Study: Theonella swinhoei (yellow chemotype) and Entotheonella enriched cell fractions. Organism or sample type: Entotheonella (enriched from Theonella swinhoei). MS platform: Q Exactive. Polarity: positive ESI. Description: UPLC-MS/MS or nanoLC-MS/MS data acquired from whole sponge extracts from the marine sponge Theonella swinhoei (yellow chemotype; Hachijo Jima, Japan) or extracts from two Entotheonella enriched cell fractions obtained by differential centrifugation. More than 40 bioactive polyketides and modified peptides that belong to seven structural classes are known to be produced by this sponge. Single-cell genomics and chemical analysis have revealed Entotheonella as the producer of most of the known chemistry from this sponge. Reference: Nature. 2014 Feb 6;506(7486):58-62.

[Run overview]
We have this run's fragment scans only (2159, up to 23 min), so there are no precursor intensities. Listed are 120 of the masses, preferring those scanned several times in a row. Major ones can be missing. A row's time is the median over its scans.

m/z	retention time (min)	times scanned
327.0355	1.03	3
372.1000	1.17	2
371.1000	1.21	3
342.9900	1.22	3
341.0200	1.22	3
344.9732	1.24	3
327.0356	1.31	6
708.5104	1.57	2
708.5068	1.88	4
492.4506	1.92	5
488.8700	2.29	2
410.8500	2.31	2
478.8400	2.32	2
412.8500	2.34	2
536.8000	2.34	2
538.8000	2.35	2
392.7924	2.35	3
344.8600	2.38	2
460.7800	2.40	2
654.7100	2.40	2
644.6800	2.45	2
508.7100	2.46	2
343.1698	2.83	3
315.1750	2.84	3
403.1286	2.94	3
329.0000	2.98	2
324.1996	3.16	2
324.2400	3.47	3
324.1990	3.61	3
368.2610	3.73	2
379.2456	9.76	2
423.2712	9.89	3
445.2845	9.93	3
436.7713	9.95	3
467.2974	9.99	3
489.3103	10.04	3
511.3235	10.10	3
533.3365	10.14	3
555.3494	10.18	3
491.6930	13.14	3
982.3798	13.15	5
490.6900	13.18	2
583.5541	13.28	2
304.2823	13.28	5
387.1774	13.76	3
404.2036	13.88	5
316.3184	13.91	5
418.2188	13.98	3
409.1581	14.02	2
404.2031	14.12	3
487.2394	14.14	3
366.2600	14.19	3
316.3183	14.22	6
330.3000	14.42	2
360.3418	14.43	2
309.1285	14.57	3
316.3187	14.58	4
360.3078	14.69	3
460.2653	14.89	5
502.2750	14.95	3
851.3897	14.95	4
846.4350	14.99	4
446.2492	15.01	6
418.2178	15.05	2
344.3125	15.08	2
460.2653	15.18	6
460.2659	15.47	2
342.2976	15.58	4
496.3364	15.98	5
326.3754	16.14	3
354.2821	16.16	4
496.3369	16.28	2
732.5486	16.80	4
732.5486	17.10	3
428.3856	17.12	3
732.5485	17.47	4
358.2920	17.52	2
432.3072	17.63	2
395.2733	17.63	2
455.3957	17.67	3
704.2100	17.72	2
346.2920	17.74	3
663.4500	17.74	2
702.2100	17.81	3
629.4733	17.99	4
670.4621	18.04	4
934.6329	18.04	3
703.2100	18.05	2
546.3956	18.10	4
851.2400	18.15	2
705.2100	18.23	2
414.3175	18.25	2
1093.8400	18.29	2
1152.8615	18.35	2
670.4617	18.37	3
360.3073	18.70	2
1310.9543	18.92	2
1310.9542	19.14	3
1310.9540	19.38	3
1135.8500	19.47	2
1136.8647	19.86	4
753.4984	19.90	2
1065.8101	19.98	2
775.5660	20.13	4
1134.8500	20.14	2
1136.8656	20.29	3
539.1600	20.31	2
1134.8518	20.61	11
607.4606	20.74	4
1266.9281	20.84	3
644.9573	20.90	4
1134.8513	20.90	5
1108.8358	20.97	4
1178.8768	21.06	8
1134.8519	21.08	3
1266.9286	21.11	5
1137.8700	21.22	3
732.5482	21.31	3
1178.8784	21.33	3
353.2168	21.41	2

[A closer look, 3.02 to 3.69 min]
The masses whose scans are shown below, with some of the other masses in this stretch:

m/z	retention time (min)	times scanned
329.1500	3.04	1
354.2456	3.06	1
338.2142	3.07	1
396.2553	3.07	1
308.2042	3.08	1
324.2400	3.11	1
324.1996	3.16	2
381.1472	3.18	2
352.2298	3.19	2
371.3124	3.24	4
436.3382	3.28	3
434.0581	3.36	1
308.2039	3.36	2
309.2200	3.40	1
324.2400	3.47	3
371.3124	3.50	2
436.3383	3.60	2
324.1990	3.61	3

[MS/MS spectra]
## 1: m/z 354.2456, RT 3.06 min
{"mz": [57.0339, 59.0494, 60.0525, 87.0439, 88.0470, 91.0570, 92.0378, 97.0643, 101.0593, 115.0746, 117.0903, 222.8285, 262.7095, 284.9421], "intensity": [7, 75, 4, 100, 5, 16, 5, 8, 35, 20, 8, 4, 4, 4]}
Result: Ion formula probably C16H36NO7+. Estimated probability 0.83.
Assigned peaks: 117.0903: C6H13O2+ | 115.0746: C6H11O2+ | 101.0593: C5H9O2+ | 97.0643: C6H9O+ | 87.0439: C4H7O2+ | 59.0494: C3H7O+ | 57.0339: C3H5O+

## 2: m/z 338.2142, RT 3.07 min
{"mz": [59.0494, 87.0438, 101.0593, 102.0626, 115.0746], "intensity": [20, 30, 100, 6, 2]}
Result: Ion formula probably C15H32NO7+. Estimated probability 0.63.
Assigned peaks: 101.0593: C5H9O2+ | 87.0438: C4H7O2+ | 59.0494: C3H7O+
Candidates for C15H28O7 [M+NH4]+, with the chance of each: 2-[2-[2-(2-acetyloxypropoxy)propoxy]propoxy]ethyl acetate, CC(=O)OCCOCC(C)OCC(C)OCC(C)OC(C)=O: 15% | other: 85%

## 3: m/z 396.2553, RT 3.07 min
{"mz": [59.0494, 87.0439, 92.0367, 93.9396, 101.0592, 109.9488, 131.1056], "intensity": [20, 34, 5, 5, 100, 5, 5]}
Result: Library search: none. Formula candidates: C18H38NO8+ 0.66. If right, neutral C18H34O8, [M+NH4]+. Assuming C18H38NO8+: peaks explained: 131.1056 C7H15O2+, 101.0592 C5H9O2+, 87.0439 C4H7O2+, 59.0494 C3H7O+.

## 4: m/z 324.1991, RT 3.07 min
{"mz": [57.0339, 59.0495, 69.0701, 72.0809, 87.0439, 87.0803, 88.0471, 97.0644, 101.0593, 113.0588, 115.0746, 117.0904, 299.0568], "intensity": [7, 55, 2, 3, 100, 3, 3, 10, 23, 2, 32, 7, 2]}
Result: C14H30NO7+; most likely C14H26O7 as [M+NH4]+. No structure assigned. Estimated probability 0.94.
Assigned peaks: 117.0904: C6H13O2+ | 115.0746: C6H11O2+ | 101.0593: C5H9O2+ | 97.0644: C6H9O+ | 87.0439: C4H7O2+ | 59.0495: C3H7O+ | 57.0339: C3H5O+

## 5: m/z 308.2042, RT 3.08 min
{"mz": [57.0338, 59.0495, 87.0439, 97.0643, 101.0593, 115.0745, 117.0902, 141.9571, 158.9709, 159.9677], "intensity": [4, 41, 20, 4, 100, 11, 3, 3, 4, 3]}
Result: Ion formula C14H30NO6+; adduct and structure open. Estimated probability 0.92.
Assigned peaks: 115.0745: C6H11O2+ | 101.0593: C5H9O2+ | 97.0643: C6H9O+ | 87.0439: C4H7O2+ | 59.0495: C3H7O+ | 57.0338: C3H5O+

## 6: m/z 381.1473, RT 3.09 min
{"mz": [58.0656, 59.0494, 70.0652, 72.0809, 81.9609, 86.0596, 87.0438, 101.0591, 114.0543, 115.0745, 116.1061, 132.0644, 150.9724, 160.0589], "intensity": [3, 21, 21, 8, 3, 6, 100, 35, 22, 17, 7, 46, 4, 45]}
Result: [M+H]+ of C14H24N2O10; best candidate, uncertain: EGTA, O=C(O)CN(CCOCCOCCN(CC(=O)O)CC(=O)O)CC(=O)O. Estimated probability 0.57. Likely class: Carboxylic acids and derivatives.
Assigned peaks: 160.0589: C6H10NO4+ | 132.0644: C5H10NO3+ | 116.1061: C6H14NO+ | 115.0745: C6H11O2+ | 114.0543: C5H8NO2+ | 101.0591: C5H9O2+ | 87.0438: C4H7O2+ | 86.0596: C4H8NO+ | 72.0809: C4H10N+ | 70.0652: C4H8N+ | 59.0494: C3H7O+
Candidates for C14H24N2O10 [M+H]+, with the chance of each: EGTA, O=C(O)CN(CCOCCOCCN(CC(=O)O)CC(=O)O)CC(=O)O: 57% | CC(OCCN(CC(=O)O)CC(=O)O)OCCN(CC(=O)O)CC(=O)O: 6% | CCN(CC(=O)O)C(OCCOC(C(=O)O)N(CC)CC(=O)O)C(=O)O: 6% | O=C(O)CN(CCN(CC(=O)O)C(CCO)(CCO)C(=O)O)CC(=O)O: 5% | CCN(CC(=O)O)C(OC(C)OC(C(=O)O)N(CC)CC(=O)O)C(=O)O: 4% | other: 22%

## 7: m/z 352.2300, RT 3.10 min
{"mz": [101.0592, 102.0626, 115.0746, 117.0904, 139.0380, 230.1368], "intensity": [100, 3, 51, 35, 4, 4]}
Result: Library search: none. Formula candidates: C16H34NO7+ 0.82. If right, neutral C16H30O7, [M+NH4]+. Assuming C16H34NO7+: fragments: 117.0904 C6H13O2+, 115.0746 C6H11O2+, 101.0592 C5H9O2+.

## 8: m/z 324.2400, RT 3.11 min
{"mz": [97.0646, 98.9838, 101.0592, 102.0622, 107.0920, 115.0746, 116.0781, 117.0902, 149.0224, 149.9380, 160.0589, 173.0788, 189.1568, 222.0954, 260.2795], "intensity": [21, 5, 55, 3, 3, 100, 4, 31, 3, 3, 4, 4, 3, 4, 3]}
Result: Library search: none. Formula: undetermined. Low-mass fragments fit 117.0902 C6H13O2+, 115.0746 C6H11O2+, 101.0592 C5H9O2+, 97.0646 C6H9O+.

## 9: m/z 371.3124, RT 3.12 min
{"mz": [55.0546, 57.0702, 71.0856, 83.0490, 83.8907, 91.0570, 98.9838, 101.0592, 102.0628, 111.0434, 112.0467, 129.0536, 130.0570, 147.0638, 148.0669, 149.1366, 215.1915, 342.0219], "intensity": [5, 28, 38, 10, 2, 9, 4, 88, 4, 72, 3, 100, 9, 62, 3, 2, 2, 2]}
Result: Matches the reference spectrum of Di(2-ethylhexyl) adipate. Formula C22H42O4, ion [M+H]+, structure CCCCC(CC)COC(=O)CCCCC(=O)OCC(CC)CCCC.
Assigned peaks: 147.0638: C6H11O4+ | 129.0536: C6H9O3+ | 111.0434: C6H7O2+ | 101.0592: C5H9O2+ | 83.0490: C5H7O+ | 71.0856: C5H11+ | 57.0702: C4H9+ (*CCCC) | 55.0546: C4H7+

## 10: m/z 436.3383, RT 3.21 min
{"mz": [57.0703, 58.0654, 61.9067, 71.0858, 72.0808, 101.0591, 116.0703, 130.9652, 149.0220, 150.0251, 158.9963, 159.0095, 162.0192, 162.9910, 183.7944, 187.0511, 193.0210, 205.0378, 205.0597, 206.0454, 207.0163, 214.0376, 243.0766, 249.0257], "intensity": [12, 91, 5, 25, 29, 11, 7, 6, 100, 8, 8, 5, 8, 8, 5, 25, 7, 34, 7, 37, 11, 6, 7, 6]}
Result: Ion formula probably C26H46NO4+. Estimated probability 0.86.
Assigned peaks: 149.0220: C8H5O3+ | 116.0703: C5H10NO2+ | 101.0591: C5H9O2+ | 72.0808: C4H10N+ | 71.0858: C5H11+ | 58.0654: C3H8N+ | 57.0703: C4H9+

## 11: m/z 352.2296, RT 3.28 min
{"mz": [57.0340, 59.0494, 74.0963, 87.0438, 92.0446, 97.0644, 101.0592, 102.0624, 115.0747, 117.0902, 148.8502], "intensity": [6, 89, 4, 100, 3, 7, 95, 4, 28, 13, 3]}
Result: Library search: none. Formula candidates: C16H34NO7+ 0.88. If right, neutral C16H30O7, [M+NH4]+. Assuming C16H34NO7+: peaks explained: 117.0902 C6H13O2+, 115.0747 C6H11O2+, 101.0592 C5H9O2+, 97.0644 C6H9O+, 87.0438 C4H7O2+, 59.0494 C3H7O+, 57.0340 C3H5O+.

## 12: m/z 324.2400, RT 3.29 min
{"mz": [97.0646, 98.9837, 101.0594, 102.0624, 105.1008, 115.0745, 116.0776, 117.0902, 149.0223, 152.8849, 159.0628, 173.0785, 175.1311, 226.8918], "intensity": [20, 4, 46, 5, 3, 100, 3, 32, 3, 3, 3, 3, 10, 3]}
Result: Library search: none. Formula: undetermined. Low-mass fragments fit 117.0902 C6H13O2+, 115.0745 C6H11O2+, 101.0594 C5H9O2+, 97.0646 C6H9O+.

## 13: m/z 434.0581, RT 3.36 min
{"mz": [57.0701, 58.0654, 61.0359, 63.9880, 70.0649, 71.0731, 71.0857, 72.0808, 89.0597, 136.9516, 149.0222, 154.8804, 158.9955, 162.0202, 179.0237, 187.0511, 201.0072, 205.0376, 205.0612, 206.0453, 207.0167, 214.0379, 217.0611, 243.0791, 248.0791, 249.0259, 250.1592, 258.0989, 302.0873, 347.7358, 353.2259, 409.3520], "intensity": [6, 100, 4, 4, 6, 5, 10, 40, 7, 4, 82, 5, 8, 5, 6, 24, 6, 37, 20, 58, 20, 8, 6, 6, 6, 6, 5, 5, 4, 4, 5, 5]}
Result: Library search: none. Formula candidates: C18H18ClNNaO8+ 0.33. Low-mass fragments fit 89.0597 C4H9O2+, 72.0808 C4H10N+, 71.0857 C5H11+, 70.0649 C4H8N+, 58.0654 C3H8N+, 57.0701 C4H9+.

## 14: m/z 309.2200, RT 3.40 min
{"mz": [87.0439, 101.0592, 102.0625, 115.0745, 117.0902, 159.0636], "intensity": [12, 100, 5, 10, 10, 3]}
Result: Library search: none. Formula: undetermined. Low-mass fragments fit 117.0902 C6H13O2+, 101.0592 C5H9O2+, 87.0439 C4H7O2+.

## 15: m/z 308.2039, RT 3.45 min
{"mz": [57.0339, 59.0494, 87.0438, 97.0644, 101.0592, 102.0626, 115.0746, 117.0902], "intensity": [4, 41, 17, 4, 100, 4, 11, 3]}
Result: Ion formula C14H30NO6+; adduct and structure open. Estimated probability 0.92.
Assigned peaks: 115.0746: C6H11O2+ | 101.0592: C5H9O2+ | 87.0438: C4H7O2+ | 59.0494: C3H7O+ | 57.0339: C3H5O+

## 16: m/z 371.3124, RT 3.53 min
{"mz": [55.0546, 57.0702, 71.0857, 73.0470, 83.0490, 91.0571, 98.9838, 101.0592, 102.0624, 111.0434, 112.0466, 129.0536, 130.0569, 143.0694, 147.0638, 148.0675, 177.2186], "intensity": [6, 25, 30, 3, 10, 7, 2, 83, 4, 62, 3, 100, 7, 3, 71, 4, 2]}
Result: Putatively Di(2-ethylhexyl) adipate (C22H42O4, [M+H]+): CCCCC(CC)COC(=O)CCCCC(=O)OCC(CC)CCCC.
Assigned peaks: 147.0638: C6H11O4+ | 129.0536: C6H9O3+ | 111.0434: C6H7O2+ | 101.0592: C5H9O2+ | 83.0490: C5H7O+ | 71.0857: C5H11+ | 57.0702: C4H9+ (*CCCC) | 55.0546: C4H7+

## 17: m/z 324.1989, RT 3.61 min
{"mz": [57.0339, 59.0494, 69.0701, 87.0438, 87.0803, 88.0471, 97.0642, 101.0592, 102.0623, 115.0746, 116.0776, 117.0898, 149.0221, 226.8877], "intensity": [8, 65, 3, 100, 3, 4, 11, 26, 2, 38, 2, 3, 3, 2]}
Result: C14H30NO7+; most likely C14H26O7 as [M+NH4]+. No structure assigned. Estimated probability 0.94.
Assigned peaks: 115.0746: C6H11O2+ | 101.0592: C5H9O2+ | 97.0642: C6H9O+ | 87.0438: C4H7O2+ | 59.0494: C3H7O+ | 57.0339: C3H5O+

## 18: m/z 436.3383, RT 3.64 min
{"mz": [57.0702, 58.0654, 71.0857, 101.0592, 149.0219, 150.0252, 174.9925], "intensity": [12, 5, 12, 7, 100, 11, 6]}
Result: [M+NH4]+ of C26H42O4; probably Diisononyl phthalate, CC(C)CCCCCCOC(=O)c1ccccc1C(=O)OCCCCCCC(C)C or a near isomer. Estimated probability 0.86. Likely class: Benzene and substituted derivatives.
Assigned peaks: 149.0219: C8H5O3+ | 101.0592: C5H9O2+ | 71.0857: C5H11+ | 57.0702: C4H9+
Candidates for C26H42O4 [M+NH4]+, with the chance of each: Diisononyl phthalate, CC(C)CCCCCCOC(=O)c1ccccc1C(=O)OCCCCCCC(C)C: 40% | Bis(3,5,5-trimethylhexyl) phthalate, CC(CCOC(=O)c1ccccc1C(=O)OCCC(C)CC(C)(C)C)CC(C)(C)C: 6% | Dinonyl phthalate, CCCCCCCCCOC(=O)c1ccccc1C(=O)OCCCCCCCCC: 4% | other: 50%

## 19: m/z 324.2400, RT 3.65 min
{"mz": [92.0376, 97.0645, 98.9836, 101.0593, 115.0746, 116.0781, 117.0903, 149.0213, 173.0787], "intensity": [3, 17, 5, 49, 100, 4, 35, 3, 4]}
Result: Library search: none. Formula: undetermined. Low-mass fragments fit 117.0903 C6H13O2+, 115.0746 C6H11O2+, 101.0593 C5H9O2+, 97.0645 C6H9O+.

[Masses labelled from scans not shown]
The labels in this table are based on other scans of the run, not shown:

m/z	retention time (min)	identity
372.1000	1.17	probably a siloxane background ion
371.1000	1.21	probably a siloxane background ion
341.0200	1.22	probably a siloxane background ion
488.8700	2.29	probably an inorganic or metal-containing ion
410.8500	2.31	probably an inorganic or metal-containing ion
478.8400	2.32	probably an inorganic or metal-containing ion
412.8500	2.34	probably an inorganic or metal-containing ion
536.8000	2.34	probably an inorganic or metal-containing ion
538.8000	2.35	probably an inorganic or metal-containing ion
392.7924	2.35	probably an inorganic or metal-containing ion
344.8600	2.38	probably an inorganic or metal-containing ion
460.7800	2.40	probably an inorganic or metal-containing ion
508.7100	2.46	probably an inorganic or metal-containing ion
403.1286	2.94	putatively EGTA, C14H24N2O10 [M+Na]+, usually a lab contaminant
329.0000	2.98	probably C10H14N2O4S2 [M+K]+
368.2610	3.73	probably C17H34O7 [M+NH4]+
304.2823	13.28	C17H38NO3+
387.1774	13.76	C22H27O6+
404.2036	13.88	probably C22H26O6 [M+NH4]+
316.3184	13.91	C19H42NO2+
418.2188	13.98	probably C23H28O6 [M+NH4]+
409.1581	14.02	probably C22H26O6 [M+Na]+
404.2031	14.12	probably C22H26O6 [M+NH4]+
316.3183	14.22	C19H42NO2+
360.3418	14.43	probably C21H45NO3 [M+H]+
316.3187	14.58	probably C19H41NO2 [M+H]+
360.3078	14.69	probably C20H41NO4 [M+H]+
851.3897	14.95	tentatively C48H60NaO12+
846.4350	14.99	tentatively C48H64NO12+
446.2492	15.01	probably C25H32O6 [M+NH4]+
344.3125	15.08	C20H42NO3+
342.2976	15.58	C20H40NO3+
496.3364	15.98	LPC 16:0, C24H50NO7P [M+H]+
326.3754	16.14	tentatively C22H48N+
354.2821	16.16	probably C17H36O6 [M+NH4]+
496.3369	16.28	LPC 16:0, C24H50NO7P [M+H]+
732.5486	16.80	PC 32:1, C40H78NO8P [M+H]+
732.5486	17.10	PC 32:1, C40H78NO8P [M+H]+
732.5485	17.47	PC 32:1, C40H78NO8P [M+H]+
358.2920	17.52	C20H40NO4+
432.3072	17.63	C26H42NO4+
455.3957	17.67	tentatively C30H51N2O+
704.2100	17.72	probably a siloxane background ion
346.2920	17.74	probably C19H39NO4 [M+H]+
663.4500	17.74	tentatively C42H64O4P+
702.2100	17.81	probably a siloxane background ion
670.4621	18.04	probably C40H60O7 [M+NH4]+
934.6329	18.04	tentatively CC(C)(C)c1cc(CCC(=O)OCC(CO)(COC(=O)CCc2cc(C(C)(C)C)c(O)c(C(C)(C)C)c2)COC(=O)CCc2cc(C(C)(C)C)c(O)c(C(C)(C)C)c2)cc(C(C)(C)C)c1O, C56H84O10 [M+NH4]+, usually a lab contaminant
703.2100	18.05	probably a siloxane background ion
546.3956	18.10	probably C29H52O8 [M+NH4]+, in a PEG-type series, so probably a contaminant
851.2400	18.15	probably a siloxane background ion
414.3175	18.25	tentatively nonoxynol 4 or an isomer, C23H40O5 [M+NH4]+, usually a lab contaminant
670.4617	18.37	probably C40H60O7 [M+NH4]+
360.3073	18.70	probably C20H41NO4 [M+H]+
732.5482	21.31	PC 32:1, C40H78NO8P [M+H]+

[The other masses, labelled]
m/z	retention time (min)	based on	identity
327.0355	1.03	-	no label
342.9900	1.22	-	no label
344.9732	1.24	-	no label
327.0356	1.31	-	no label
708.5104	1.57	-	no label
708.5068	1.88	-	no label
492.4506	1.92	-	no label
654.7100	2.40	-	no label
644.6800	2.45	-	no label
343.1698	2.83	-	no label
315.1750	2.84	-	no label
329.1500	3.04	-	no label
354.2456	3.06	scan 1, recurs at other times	tentatively C16H36NO7+ (perhaps background, or a peak's tail)
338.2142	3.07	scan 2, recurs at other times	tentatively C15H32NO7+ (perhaps background, or a peak's tail)
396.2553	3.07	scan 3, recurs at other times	no label (perhaps background, or a peak's tail)
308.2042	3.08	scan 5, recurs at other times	C14H30NO6+ (perhaps background, or a peak's tail)
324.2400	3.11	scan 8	no label
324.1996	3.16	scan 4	probably C14H26O7 [M+NH4]+
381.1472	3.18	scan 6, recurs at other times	tentatively EGTA, C14H24N2O10 [M+H]+, usually a lab contaminant (perhaps background, or a peak's tail)
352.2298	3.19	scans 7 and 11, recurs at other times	no label (perhaps background, or a peak's tail)
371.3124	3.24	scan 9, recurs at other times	putatively Di(2-ethylhexyl) adipate, C22H42O4 [M+H]+, usually a lab contaminant (perhaps background, or a peak's tail)
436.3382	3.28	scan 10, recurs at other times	tentatively C26H46NO4+ (perhaps background, or a peak's tail)
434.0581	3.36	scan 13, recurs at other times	no label (perhaps background, or a peak's tail)
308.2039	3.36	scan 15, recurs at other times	C14H30NO6+ (perhaps background, or a peak's tail)
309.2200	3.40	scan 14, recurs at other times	no label (perhaps background, or a peak's tail)
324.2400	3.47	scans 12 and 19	no label
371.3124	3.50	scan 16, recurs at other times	putatively Di(2-ethylhexyl) adipate, C22H42O4 [M+H]+, usually a lab contaminant (perhaps background, or a peak's tail)
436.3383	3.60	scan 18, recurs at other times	likely Diisononyl phthalate or an isomer, C26H42O4 [M+NH4]+, usually a lab contaminant (perhaps background, or a peak's tail)
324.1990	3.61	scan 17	probably C14H26O7 [M+NH4]+
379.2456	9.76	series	probably an ethoxylated polymer, in a series with steps of C2H4O
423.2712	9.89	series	probably an ethoxylated polymer, in a series with steps of C2H4O
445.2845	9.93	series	probably an ethoxylated polymer, in a series with steps of C2H4O
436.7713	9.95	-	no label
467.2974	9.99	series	probably an ethoxylated polymer, in a series with steps of C2H4O
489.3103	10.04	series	probably an ethoxylated polymer, in a series with steps of C2H4O
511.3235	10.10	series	probably an ethoxylated polymer, in a series with steps of C2H4O
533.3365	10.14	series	probably an ethoxylated polymer, in a series with steps of C2H4O
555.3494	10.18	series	probably an ethoxylated polymer, in a series with steps of C2H4O
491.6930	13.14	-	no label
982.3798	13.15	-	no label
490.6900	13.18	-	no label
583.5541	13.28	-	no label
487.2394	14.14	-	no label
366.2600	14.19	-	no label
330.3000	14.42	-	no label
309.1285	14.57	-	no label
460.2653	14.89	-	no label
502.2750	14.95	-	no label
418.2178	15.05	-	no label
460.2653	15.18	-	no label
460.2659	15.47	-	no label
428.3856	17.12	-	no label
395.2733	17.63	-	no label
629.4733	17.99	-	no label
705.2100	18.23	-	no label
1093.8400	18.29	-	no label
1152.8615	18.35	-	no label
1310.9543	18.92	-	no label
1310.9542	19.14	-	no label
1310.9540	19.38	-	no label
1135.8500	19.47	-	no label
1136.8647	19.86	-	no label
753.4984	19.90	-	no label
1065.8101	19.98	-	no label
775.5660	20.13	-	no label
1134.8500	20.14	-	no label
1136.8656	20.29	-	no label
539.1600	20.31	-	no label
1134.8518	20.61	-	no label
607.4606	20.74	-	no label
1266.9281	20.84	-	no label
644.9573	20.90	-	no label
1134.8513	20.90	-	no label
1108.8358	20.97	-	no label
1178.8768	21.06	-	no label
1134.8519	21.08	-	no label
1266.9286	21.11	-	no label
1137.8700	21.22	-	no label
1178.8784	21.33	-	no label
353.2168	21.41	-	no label